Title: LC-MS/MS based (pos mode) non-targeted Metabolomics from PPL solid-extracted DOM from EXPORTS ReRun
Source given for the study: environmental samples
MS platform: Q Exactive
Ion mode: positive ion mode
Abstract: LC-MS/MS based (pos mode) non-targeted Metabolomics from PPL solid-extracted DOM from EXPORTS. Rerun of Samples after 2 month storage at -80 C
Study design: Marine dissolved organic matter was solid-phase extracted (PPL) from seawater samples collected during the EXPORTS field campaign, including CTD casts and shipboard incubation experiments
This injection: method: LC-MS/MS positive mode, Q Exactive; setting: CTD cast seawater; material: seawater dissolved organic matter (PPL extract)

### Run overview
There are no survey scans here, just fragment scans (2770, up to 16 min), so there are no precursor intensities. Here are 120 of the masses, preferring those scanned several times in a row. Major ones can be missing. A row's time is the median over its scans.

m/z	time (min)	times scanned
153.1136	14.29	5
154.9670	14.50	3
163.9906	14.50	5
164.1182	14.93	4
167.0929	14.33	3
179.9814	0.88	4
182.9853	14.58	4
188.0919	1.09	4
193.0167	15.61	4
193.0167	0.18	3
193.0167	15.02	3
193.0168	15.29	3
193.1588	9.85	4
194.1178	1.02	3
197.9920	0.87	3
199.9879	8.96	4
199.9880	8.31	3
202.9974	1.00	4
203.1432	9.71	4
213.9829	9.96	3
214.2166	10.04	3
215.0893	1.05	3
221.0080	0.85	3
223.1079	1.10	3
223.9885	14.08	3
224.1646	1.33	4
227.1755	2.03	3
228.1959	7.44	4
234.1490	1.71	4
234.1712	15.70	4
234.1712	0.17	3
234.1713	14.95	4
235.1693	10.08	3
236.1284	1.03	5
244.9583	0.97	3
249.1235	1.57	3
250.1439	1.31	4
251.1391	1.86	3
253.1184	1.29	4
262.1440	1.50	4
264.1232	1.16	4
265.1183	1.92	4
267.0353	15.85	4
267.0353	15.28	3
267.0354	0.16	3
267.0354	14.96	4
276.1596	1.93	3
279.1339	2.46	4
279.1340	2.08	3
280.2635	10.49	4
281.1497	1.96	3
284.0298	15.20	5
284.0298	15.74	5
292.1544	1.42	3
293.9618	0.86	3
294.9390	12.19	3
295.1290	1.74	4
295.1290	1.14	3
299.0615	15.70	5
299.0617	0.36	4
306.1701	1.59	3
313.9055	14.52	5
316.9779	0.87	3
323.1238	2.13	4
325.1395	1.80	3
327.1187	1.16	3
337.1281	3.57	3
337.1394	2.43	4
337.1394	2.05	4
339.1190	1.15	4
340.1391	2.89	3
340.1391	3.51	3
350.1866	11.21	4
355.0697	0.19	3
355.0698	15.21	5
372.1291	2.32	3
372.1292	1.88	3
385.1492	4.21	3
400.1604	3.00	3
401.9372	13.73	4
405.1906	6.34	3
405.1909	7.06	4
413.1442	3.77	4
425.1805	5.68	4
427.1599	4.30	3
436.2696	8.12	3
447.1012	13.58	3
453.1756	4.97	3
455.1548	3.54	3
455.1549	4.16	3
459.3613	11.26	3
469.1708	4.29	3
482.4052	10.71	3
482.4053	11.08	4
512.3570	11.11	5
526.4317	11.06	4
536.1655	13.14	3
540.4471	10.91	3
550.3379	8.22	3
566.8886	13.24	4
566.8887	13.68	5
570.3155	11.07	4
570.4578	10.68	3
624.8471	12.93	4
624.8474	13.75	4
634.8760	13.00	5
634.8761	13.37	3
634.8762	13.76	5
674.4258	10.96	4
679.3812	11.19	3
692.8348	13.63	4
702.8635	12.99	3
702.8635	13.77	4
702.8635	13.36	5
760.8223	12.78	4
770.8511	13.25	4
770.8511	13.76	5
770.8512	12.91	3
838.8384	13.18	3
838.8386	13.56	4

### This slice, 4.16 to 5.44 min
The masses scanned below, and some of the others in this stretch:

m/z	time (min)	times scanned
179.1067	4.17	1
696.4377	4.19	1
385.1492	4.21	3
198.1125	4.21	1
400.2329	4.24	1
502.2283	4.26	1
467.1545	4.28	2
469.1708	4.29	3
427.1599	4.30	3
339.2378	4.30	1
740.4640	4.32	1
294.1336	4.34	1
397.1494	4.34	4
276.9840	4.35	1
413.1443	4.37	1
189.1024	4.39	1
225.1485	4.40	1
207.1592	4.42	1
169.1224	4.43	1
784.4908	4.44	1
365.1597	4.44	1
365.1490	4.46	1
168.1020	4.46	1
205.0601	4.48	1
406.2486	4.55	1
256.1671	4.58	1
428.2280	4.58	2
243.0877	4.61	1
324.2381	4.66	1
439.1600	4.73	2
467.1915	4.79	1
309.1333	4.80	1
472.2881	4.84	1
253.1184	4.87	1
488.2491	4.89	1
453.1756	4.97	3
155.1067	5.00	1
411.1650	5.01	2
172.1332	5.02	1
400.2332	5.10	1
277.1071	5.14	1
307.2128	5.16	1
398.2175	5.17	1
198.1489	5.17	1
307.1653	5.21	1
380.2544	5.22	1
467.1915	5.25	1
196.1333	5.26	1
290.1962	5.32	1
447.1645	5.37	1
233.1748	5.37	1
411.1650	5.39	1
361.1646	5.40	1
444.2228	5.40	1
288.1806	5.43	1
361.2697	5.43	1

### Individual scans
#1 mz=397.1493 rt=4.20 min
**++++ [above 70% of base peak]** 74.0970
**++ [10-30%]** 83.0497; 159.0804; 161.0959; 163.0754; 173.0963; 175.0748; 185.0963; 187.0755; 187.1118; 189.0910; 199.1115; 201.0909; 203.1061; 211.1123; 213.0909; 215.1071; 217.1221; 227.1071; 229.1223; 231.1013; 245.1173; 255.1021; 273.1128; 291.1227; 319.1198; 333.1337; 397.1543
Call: Ion C19H25O9+, likely [M+H]+ of C19H24O9; structure open. (p = 0.89).
Peak formulas, by exact mass: 83.0497 C5H7O+; 159.0804 C11H11O+; 161.0959 C11H13O+; 163.0754 C10H11O2+; 173.0963 C12H13O+; 185.0963 C13H13O+; 187.0755 C12H11O2+; 187.1118 C13H15O+; 189.0910 C12H13O2+; 199.1115 C14H15O+; 201.0909 C13H13O2+; 211.1123 C15H15O+; 213.0909 C14H13O2+; 215.1071 C14H15O2+; 217.1221 C14H17O2+; 227.1071 C15H15O2+; 229.1223 C15H17O2+; 245.1173 C15H17O3+; 255.1021 C16H15O3+; 273.1128 C16H17O4+; 291.1227 C16H19O5+; 333.1337 C18H21O6+ (loss of CH2O2 + H2O); 397.1543 precursor

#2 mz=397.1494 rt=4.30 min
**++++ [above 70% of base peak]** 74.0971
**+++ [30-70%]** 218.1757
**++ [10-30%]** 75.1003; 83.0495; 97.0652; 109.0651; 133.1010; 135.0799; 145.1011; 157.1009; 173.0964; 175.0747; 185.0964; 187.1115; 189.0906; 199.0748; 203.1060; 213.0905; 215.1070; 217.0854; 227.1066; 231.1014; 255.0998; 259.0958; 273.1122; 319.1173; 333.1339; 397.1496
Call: Ion C19H25O9+, likely [M+H]+ of C19H24O9; structure open. This scan alone may not settle the call. (p = 0.93).
Peak formulas, by exact mass: 83.0495 C5H7O+; 97.0652 C6H9O+; 109.0651 C7H9O+; 133.1010 C10H13+; 145.1011 C11H13+; 157.1009 C12H13+; 173.0964 C12H13O+; 185.0964 C13H13O+; 187.1115 C13H15O+; 215.1070 C14H15O2+; 227.1066 C15H15O2+; 231.1014 C14H15O3+; 273.1122 C16H17O4+; 333.1339 C18H21O6+ (loss of CH2O2 + H2O); 397.1496 precursor

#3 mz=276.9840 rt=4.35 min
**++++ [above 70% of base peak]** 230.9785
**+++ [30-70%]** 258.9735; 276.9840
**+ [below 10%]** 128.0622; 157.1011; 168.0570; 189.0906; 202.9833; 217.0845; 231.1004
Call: Reads as inorganic or metal-containing ion. (p = 0.80)

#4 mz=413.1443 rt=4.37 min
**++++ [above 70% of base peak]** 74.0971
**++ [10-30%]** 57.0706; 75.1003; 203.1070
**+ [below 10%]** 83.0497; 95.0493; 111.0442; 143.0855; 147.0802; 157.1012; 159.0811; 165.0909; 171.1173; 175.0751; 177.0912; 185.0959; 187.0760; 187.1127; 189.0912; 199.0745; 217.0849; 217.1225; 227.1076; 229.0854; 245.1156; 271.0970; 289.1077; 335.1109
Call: Ion formula probably C19H25O10+. Much of the strong signal is not assigned to this ion.

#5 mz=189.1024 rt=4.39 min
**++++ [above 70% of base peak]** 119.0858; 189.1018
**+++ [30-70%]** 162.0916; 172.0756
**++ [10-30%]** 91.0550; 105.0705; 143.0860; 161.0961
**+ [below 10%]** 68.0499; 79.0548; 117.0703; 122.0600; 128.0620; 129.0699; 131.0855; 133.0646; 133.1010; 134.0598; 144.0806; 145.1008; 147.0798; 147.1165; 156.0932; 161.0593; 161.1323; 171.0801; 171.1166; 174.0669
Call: Ion formula C11H13N2O+; adduct and structure open. (p = 0.95).
Peak formulas, by exact mass: 68.0499 C4H6N+; 79.0548 C6H7+; 91.0550 C7H7+ (loss of C4H6N2O); 105.0705 C8H9+ (loss of C3H4N2O); 117.0703 C9H9+ (loss of C2H4N2O); 119.0858 C9H11+ (loss of C2H2N2O); 122.0600 C7H8NO+ (loss of C4H5N); 129.0699 C10H9+ (loss of CH4N2O); 133.0646 C9H9O+ (loss of C2H4N2); 133.1010 C10H13+ (loss of CN2O); 134.0598 C8H8NO+ (loss of C3H5N); 162.0916 C10H12NO+ (loss of HCN); 172.0756 C11H10NO+ (loss of NH3); 189.1018 precursor

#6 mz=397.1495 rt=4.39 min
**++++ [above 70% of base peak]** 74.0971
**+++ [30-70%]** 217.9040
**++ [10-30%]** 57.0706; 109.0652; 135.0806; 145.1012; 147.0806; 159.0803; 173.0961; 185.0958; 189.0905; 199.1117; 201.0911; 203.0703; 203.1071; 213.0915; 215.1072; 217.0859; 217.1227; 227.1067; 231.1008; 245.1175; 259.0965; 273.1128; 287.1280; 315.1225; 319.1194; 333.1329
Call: Ion C19H25O9+, likely [M+H]+ of C19H24O9; structure open. (p = 0.95).
Peak formulas, by exact mass: 57.0706 C4H9+; 109.0652 C7H9O+; 135.0806 C9H11O+; 145.1012 C11H13+; 147.0806 C10H11O+; 159.0803 C11H11O+; 173.0961 C12H13O+; 185.0958 C13H13O+; 199.1117 C14H15O+; 201.0911 C13H13O2+; 203.0703 C12H11O3+; 203.1071 C13H15O2+; 213.0915 C14H13O2+; 215.1072 C14H15O2+; 217.0859 C13H13O3+; 217.1227 C14H17O2+; 227.1067 C15H15O2+; 245.1175 C15H17O3+; 259.0965 C15H15O4+; 273.1128 C16H17O4+; 287.1280 C17H19O4+; 319.1194 C17H19O6+ (loss of C2H6O3)

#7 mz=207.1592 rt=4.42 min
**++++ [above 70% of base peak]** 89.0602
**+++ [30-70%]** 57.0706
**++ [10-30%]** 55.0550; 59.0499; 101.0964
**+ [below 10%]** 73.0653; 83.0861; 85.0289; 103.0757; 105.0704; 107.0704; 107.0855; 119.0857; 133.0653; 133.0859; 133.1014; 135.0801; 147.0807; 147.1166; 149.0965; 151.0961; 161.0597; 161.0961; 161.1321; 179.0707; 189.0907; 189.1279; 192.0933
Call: Likely Triethylene glycol monobutyl ether, CCCCOCCOCCOCCO (C10H22O4, [M+H]+). (p = 0.82). Class: Organooxygen compounds.
Structure candidates for C10H22O4 [M+H]+, most likely first: Triethylene glycol monobutyl ether, CCCCOCCOCCOCCO (82%); not listed (18%)
Peak formulas, by exact mass: 55.0550 C4H7+; 57.0706 C4H9+; 59.0499 C3H7O+; 83.0861 C6H11+; 85.0289 C4H5O2+; 89.0602 C4H9O2+; 101.0964 C6H13O+; 103.0757 C5H11O2+; 105.0704 C8H9+; 119.0857 C9H11+; 133.0859 C6H13O3+ (loss of C4H10O)

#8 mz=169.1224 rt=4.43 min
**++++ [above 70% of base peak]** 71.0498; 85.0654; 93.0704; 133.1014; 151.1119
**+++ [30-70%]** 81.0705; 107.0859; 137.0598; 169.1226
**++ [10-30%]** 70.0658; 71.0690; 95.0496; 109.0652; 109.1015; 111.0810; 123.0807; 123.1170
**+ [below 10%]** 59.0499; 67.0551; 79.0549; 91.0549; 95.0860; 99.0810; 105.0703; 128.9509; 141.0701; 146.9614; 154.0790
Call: Level 4: C10H17O2+.
Peak formulas, by exact mass: 59.0499 C3H7O+; 67.0551 C5H7+; 71.0498 C4H7O+ (loss of C6H10O); 79.0549 C6H7+ (loss of C4H10O2); 81.0705 C6H9+ (loss of C4H8O2); 85.0654 C5H9O+ (loss of C5H8O); 91.0549 C7H7+; 93.0704 C7H9+ (loss of C3H8O2); 95.0496 C6H7O+ (loss of C4H10O); 95.0860 C7H11+ (loss of C3H6O2); 99.0810 C6H11O+ (loss of C4H6O); 105.0703 C8H9+; 107.0859 C8H11+ (loss of C2H6O2); 109.0652 C7H9O+ (loss of C3H8O); 109.1015 C8H13+ (loss of C2H4O2); 111.0810 C7H11O+ (loss of C3H6O); 123.0807 C8H11O+ (loss of C2H6O); 123.1170 C9H15+ (loss of CH2O2); 133.1014 C10H13+ (loss of 2 H2O); 151.1119 C10H15O+ (loss of H2O); 169.1226 precursor

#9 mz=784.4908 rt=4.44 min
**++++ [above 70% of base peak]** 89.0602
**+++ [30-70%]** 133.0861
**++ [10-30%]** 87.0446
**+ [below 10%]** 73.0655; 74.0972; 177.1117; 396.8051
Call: Likely HO-PEG17-OH, OCCOCCOCCOCCOCCOCCOCCOCCOCCOCCOCCOCCOCCOCCOCCOCCOCCO (C34H70O18, [M+NH4]+). (p = 0.87).
Structure candidates for C34H70O18 [M+NH4]+, most likely first: HO-PEG17-OH, OCCOCCOCCOCCOCCOCCOCCOCCOCCOCCOCCOCCOCCOCCOCCOCCOCCO (87%); not listed (13%)
Peak formulas, by exact mass: 87.0446 C4H7O2+; 89.0602 C4H9O2+; 133.0861 C6H13O3+

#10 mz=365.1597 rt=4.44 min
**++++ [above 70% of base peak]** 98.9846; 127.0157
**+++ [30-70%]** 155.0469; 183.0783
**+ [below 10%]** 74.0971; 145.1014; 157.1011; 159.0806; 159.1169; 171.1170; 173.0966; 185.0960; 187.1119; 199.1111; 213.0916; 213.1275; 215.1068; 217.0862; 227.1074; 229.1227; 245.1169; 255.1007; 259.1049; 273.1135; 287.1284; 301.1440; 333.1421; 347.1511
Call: Ion formula C19H25O7+; adduct and structure open. This scan alone may not settle the call. Much of the strong signal is not assigned to this ion.

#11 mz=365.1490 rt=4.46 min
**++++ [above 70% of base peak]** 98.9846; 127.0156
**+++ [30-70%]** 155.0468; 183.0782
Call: Ion formula C12H31O8P2+; adduct and structure open. (p = 1.00). Class: Organic phosphoric acids and derivatives.
Peak formulas, by exact mass: 98.9846 H4O4P+; 127.0156 C2H8O4P+; 155.0468 C4H12O4P+; 183.0782 C6H16O4P+

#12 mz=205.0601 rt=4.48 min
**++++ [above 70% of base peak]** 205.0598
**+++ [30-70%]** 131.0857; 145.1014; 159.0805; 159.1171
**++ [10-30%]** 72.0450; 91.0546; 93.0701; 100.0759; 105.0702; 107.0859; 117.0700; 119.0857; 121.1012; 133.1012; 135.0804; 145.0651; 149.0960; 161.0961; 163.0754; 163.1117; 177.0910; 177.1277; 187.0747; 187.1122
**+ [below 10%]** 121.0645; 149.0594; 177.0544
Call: Ion formula C6H15NaO4P+; adduct and structure open. This ion alone may not settle the call. Much of the strong signal is not assigned to this ion.

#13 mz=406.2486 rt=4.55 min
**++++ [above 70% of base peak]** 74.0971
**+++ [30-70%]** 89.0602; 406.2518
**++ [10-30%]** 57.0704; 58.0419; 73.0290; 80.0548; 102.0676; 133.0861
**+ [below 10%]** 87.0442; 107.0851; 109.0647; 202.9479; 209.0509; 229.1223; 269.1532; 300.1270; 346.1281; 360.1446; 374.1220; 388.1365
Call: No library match. No formula scored well. By mass alone: 133.0861 C6H13O3+, 89.0602 C4H9O2+, 87.0442 C4H7O2+, 74.0971 C4H12N+, 73.0290 C3H5O2+, 57.0704 C4H9+. Commonly read as 133.0861 (polyethylene glycol unit), 89.0602 (polyethylene glycol unit), though other structures fit.

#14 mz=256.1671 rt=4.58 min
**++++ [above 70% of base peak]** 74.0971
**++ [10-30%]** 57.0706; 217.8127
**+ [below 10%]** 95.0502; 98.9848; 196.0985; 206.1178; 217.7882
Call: Ion formula probably C17H22NO+. (p = 0.67).
Peak formulas, by exact mass: 57.0706 C4H9+; 74.0971 C4H12N+; 95.0502 C6H7O+

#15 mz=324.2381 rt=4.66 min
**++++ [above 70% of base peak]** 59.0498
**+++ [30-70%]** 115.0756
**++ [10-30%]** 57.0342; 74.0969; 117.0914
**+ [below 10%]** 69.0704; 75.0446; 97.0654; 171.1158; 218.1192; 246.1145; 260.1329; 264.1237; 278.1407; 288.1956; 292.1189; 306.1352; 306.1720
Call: Ion C15H34NO6+, likely [M+NH4]+ of C15H30O6; structure open. (p = 0.95).
Peak formulas, by exact mass: 57.0342 C3H5O+; 59.0498 C3H7O+; 97.0654 C6H9O+; 115.0756 C6H11O2+; 117.0914 C6H13O2+

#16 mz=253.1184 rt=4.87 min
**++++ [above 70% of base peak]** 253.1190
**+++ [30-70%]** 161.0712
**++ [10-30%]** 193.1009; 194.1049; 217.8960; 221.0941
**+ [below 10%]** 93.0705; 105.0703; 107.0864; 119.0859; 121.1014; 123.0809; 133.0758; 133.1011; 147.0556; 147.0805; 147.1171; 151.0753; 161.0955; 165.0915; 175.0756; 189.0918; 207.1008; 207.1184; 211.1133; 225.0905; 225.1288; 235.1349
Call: Ion C12H17N2O4+, likely [M+H]+ of C12H16N2O4; structure open. (p = 0.93).
Structure candidates for C12H16N2O4 [M+H]+, most likely first: methyl 3-[5-(3-methoxy-3-oxopropyl)pyrazin-2-yl]propanoate, COC(=O)CCc1cnc(CCC(=O)OC)cn1 (11%); not listed (89%)
Peak formulas, by exact mass: 93.0705 C7H9+; 105.0703 C8H9+; 107.0864 C8H11+; 119.0859 C9H11+; 121.1014 C9H13+; 123.0809 C8H11O+; 133.0758 C8H9N2+; 133.1011 C10H13+; 147.0556 C8H7N2O+; 147.0805 C10H11O+; 147.1171 C11H15+; 151.0753 C9H11O2+; 161.0712 C9H9N2O+ (loss of C3H8O3); 165.0915 C10H13O2+ (loss of C2H4N2O2); 175.0756 C11H11O2+ (loss of CH6N2O2); 194.1049 C10H14N2O2+•; 253.1190 precursor

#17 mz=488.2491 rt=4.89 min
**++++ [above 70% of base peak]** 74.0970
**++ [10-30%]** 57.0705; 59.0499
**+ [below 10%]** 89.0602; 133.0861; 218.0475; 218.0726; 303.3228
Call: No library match. No formula scored well. By mass alone: 133.0861 C6H13O3+, 89.0602 C4H9O2+, 74.0970 C4H12N+, 57.0705 C4H9+.

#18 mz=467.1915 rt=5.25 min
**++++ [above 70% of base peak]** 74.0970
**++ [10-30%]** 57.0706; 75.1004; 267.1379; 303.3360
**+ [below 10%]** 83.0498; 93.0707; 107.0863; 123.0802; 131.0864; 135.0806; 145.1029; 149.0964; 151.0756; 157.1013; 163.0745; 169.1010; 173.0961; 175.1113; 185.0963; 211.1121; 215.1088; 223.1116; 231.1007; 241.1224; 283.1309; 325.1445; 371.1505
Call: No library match. No formula scored well. By mass alone: 157.1013 C12H13+, 149.0964 C10H13O+, 135.0806 C9H11O+, 131.0864 C10H11+, 107.0863 C8H11+, 83.0498 C5H7O+, 74.0970 C4H12N+.

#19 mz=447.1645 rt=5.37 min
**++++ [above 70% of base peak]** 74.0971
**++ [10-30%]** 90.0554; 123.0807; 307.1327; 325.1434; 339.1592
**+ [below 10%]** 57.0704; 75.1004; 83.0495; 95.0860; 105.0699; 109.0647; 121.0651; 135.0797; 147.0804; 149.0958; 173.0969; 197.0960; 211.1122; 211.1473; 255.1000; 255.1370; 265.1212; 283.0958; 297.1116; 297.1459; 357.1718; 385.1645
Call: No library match. No formula scored well. By mass alone: 123.0807 C8H11O+, 121.0651 C8H9O+, 109.0647 C7H9O+, 105.0699 C8H9+, 95.0860 C7H11+, 90.0554 C3H8NO2+, 83.0495 C5H7O+, 74.0971 C4H12N+, 57.0704 C4H9+.

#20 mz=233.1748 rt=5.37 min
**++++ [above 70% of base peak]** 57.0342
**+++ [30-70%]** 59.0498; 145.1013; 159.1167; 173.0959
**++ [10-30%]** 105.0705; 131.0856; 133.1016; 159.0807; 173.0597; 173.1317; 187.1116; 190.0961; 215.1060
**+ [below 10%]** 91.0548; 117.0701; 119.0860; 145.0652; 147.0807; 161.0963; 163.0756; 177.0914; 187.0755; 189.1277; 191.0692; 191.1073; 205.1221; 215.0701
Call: Ion formula probably C12H25O4+. (p = 0.90).
Peak formulas, by exact mass: 57.0342 C3H5O+; 59.0498 C3H7O+; 91.0548 C7H7+; 105.0705 C8H9+; 117.0701 C9H9+; 119.0860 C9H11+; 131.0856 C10H11+; 133.1016 C10H13+; 145.1013 C11H13+

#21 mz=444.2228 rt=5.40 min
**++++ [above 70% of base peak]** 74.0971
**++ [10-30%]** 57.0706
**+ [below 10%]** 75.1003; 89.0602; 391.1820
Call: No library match. Ranked ion formulas (unconfirmed): C21H34NO9+, score 0.69. By mass alone: 74.0971 C4H12N+.

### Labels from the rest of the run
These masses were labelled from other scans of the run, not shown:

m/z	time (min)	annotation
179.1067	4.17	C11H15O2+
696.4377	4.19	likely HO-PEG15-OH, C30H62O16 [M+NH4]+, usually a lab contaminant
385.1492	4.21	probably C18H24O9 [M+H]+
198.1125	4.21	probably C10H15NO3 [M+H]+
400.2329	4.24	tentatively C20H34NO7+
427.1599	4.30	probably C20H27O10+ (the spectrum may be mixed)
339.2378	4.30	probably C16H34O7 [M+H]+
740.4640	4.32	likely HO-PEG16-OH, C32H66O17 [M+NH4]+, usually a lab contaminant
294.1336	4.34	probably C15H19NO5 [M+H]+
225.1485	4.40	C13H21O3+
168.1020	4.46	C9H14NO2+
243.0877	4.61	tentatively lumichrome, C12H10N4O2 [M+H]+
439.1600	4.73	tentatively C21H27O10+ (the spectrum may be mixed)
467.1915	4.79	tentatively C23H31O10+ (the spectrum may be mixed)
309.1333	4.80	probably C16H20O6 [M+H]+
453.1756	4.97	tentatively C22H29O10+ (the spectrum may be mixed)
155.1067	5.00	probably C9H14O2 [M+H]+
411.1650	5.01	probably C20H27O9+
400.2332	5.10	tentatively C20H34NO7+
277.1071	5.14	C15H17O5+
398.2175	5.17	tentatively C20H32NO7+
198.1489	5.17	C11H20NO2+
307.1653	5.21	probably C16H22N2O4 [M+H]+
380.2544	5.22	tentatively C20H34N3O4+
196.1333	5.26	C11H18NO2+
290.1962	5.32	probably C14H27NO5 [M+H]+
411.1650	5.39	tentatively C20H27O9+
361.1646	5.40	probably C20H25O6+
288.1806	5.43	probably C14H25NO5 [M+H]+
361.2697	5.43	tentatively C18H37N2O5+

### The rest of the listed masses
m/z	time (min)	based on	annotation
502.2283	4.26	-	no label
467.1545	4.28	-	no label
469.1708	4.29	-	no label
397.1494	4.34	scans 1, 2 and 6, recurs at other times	probably C19H24O9 [M+H]+ (perhaps background, or a peak's tail)
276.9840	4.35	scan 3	probably an inorganic or metal-containing ion
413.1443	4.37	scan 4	tentatively C19H25O10+ (the spectrum may be mixed)
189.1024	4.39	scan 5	C11H13N2O+
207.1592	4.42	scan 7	likely Triethylene glycol monobutyl ether, C10H22O4 [M+H]+, usually a lab contaminant
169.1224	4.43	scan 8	C10H17O2+
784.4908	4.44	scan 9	likely HO-PEG17-OH, C34H70O18 [M+NH4]+, usually a lab contaminant
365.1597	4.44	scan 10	probably C19H25O7+ (the spectrum may be mixed)
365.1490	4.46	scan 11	C12H31O8P2+
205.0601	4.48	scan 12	probably C6H15NaO4P+ (the spectrum may be mixed)
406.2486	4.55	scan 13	no label
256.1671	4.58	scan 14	tentatively C17H22NO+
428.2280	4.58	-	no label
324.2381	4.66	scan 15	probably C15H30O6 [M+NH4]+
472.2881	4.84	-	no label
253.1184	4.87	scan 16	probably C12H16N2O4 [M+H]+
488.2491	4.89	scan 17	no label
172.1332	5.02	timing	probably [M+NH4]+ of the molecule that gives 155.1067 (C9H14O2)
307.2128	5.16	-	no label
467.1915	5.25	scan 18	no label
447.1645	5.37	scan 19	no label
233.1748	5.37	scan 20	tentatively C12H25O4+
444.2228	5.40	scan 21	no label

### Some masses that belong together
- At 5.00 min, 2 masses probably come from one molecule, C9H14O2: 155.1067 [M+H]+ and 172.1332 [M+NH4]+.